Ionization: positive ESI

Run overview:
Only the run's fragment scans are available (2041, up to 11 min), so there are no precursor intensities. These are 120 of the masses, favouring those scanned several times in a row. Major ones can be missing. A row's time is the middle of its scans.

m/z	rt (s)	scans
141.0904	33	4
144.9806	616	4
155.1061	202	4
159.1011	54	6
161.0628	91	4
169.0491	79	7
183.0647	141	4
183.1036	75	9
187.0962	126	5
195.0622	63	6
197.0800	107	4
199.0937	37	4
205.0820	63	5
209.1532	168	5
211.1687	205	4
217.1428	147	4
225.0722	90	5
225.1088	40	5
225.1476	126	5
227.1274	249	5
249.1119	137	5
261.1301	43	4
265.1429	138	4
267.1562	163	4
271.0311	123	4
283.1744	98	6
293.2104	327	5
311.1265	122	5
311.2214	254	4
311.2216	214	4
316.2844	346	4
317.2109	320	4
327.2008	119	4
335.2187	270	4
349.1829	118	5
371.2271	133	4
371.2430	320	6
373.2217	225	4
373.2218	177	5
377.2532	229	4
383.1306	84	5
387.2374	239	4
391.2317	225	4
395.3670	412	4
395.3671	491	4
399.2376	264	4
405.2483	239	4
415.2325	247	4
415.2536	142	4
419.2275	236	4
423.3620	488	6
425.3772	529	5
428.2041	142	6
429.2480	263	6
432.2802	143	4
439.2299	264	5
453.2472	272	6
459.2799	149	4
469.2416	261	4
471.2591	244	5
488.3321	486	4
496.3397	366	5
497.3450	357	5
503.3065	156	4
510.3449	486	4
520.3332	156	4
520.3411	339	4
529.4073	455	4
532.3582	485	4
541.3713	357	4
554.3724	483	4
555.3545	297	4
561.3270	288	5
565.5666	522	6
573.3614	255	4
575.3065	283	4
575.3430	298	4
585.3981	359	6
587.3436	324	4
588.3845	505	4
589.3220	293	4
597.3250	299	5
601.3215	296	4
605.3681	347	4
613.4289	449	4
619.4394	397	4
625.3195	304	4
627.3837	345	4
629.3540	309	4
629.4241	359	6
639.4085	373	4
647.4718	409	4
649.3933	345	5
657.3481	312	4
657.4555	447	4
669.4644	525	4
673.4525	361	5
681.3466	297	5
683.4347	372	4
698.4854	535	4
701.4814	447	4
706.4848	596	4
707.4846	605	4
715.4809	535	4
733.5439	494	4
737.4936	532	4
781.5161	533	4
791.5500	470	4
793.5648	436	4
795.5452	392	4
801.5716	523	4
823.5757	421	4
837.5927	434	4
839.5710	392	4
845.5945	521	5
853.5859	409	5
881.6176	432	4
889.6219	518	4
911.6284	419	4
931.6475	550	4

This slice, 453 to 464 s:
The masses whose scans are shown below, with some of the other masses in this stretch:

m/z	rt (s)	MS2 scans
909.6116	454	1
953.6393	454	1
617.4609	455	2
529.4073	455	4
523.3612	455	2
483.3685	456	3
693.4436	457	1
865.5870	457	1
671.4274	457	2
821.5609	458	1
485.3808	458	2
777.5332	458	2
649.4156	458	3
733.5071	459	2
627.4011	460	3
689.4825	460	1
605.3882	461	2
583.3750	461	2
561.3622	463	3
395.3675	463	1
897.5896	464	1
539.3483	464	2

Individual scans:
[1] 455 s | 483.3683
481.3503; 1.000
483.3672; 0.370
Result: Best ion formula, uncertain: C28H51O6+. A better scan would help confirm this.

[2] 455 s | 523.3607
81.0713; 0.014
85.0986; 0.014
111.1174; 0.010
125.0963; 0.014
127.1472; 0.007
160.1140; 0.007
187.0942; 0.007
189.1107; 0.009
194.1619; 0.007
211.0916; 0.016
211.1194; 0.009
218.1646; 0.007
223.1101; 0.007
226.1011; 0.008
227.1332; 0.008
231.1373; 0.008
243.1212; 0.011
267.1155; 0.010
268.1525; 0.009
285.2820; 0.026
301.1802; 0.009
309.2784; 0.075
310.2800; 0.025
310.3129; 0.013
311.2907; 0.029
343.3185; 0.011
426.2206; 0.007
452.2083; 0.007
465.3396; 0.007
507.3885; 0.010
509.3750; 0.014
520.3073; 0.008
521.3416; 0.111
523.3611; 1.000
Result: Best ion formula, uncertain: C28H52NaO7+. A better scan would help confirm this.

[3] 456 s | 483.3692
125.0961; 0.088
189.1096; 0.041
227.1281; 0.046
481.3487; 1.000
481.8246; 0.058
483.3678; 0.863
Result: Best ion formula, uncertain: C28H51O6+. A better scan would help confirm this.

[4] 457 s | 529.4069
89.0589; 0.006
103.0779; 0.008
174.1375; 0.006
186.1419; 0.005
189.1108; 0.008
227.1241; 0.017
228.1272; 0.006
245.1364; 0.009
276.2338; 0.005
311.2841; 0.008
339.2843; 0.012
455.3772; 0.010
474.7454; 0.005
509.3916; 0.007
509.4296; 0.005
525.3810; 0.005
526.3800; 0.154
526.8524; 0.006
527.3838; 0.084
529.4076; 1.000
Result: Best ion formula, uncertain: C28H58NaO7+. Another ion of the same compound would help confirm this.

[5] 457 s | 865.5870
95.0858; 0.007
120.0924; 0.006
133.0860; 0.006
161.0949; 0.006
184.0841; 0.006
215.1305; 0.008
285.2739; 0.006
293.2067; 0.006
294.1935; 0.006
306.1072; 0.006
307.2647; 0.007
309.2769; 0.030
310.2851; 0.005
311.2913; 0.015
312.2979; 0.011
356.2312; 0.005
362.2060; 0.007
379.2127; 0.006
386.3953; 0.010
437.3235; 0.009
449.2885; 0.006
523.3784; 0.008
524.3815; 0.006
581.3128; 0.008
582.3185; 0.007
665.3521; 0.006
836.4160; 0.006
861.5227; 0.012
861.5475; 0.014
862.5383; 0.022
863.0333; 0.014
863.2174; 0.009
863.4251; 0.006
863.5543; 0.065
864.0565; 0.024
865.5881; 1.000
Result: Small ions: 133.0860 C6H13O3+, 95.0858 C7H11+. No confident formula. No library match.

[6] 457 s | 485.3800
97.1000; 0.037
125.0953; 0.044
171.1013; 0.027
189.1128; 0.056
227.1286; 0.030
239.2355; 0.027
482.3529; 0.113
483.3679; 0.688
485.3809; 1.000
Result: Best ion formula, uncertain: C26H54NaO6+. A better scan would help confirm this.

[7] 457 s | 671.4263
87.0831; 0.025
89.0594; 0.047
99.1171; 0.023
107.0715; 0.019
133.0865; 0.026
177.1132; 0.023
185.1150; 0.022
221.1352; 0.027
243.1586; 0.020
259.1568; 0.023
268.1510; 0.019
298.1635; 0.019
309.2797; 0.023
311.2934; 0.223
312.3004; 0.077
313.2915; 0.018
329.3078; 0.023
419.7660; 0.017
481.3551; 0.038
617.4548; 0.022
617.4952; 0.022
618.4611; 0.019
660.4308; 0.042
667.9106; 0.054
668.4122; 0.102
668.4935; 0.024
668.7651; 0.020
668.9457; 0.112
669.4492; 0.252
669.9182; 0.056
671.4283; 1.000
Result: Small ions: 99.1171 C7H15+, 89.0594 C4H9O2+. No confident formula. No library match.

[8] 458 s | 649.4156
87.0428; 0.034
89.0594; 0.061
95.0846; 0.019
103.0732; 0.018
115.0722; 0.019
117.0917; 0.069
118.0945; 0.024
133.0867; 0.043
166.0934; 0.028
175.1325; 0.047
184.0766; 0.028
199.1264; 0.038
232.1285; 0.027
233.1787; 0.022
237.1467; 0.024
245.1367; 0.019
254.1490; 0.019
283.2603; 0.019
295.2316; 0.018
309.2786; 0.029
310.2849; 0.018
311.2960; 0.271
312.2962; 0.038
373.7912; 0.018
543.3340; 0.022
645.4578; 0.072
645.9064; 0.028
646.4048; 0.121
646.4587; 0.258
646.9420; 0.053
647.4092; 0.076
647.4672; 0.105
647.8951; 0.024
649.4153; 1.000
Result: Small ions: 95.0846 C7H11+, 89.0594 C4H9O2+. No confident formula. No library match.

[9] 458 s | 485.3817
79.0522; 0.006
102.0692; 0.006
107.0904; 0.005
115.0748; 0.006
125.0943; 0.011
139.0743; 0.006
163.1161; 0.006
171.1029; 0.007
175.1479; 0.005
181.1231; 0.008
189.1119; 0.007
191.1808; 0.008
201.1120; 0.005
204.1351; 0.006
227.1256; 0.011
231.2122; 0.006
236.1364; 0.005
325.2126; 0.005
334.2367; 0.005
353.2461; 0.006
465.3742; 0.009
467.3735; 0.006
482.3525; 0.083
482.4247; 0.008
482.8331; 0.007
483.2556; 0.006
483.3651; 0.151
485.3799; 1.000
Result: Best ion formula, uncertain: C26H54NaO6+. A better scan would help confirm this.

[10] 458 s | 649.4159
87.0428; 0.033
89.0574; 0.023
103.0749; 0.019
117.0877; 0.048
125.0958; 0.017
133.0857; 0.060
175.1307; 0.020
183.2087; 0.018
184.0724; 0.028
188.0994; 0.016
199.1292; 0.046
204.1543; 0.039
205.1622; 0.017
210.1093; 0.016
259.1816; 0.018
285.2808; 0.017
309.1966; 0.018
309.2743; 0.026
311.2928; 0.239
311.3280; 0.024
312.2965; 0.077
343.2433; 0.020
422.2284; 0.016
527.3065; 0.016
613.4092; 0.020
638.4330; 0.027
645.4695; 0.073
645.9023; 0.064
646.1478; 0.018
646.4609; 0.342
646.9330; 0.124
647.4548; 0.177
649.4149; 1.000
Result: Small ions: 133.0857 C6H13O3+, 103.0749 C5H11O2+. No confident formula. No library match.

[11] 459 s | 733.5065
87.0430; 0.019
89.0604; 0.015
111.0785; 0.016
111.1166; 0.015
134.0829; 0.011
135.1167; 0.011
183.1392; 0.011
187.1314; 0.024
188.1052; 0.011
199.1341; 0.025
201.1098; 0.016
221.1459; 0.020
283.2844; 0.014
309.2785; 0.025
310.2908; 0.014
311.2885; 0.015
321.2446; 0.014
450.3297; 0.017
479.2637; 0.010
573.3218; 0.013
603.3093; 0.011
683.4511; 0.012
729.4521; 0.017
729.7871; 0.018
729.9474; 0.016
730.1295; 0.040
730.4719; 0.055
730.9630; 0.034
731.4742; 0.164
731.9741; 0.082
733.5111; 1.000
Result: Small ions: 135.1167 C10H15+, 111.1166 C8H15+, 87.0430 C4H7O2+. No confident formula. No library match.

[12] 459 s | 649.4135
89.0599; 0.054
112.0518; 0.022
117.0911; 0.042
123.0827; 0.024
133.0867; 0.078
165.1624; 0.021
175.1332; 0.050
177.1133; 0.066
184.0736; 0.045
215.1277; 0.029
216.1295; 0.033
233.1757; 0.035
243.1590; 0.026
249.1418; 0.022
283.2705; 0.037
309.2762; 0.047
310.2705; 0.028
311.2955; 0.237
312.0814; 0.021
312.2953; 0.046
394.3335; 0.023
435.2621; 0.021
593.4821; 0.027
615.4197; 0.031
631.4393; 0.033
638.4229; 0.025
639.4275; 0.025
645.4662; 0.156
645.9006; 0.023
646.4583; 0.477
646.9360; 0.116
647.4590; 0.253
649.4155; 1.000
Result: Small ions: 117.0911 C6H13O2+, 89.0599 C4H9O2+. No confident formula. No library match.

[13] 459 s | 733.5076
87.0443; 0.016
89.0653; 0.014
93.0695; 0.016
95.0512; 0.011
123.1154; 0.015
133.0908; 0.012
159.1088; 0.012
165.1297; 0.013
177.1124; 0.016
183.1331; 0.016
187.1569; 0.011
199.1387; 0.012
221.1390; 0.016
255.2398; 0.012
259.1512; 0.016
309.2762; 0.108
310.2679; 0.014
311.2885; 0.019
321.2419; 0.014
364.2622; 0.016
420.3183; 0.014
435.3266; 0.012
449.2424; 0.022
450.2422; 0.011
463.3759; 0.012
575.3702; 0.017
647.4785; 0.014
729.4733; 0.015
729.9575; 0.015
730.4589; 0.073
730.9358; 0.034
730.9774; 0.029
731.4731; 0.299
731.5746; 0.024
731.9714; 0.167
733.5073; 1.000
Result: Small ions: 93.0695 C7H9+, 87.0443 C4H7O2+. No confident formula. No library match.

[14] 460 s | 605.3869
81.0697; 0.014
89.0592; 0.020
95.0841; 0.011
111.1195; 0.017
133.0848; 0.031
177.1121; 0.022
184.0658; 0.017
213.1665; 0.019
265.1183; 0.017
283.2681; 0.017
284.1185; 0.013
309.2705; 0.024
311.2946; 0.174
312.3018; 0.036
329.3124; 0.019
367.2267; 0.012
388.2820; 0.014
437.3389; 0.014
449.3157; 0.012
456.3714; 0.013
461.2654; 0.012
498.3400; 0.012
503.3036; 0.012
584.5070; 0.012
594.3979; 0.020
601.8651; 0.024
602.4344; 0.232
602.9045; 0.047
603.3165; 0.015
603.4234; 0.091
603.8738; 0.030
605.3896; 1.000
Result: Small ions: 89.0592 C4H9O2+, 81.0697 C6H9+. No confident formula. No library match.

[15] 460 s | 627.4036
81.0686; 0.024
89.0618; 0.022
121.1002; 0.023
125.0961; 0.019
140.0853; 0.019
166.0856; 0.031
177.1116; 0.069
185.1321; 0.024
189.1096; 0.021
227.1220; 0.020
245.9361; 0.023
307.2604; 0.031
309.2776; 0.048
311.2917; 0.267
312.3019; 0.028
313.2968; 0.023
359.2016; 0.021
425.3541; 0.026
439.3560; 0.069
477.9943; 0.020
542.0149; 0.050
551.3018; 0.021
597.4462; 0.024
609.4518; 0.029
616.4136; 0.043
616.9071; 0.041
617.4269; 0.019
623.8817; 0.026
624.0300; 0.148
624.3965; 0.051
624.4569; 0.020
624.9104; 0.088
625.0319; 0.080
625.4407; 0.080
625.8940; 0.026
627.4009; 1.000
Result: Small ions: 125.0961 C8H13O+, 121.1002 C9H13+. No confident formula. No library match.

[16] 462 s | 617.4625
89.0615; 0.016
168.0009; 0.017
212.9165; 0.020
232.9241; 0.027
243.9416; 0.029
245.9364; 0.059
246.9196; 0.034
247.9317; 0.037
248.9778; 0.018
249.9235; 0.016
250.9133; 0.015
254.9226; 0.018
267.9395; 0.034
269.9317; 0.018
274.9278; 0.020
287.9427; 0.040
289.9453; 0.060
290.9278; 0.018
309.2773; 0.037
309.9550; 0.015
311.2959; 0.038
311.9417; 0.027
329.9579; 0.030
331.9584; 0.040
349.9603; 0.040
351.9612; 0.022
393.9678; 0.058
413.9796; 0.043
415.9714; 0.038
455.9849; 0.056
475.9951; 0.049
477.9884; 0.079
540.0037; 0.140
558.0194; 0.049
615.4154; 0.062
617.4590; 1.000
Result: Best ion formula, uncertain: C32H66NaO9+. Another ion of the same compound would help confirm this.

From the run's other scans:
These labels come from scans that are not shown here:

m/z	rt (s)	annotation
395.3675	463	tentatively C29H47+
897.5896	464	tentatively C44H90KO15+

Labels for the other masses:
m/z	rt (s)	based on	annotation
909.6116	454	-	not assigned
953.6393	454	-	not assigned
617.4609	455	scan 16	tentatively C32H66NaO9+
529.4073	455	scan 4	tentatively C28H58NaO7+
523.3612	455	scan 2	tentatively C28H52NaO7+
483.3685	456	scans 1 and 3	tentatively C28H51O6+
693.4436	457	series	likely a PEG-type polymer or detergent, one of a series with steps of C2H4O
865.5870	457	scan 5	not assigned
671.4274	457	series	likely a PEG-type polymer or detergent, one of a series with steps of C2H4O
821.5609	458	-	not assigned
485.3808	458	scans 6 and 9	tentatively C26H54NaO6+
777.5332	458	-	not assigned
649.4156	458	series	likely a PEG-type polymer or detergent, one of a series with steps of C2H4O
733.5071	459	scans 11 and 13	not assigned
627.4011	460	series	likely a PEG-type polymer or detergent, one of a series with steps of C2H4O
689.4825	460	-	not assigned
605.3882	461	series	likely a PEG-type polymer or detergent, one of a series with steps of C2H4O
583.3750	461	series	likely a PEG-type polymer or detergent, one of a series with steps of C2H4O
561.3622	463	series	likely a PEG-type polymer or detergent, one of a series with steps of C2H4O
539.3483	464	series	likely a PEG-type polymer or detergent, one of a series with steps of C2H4O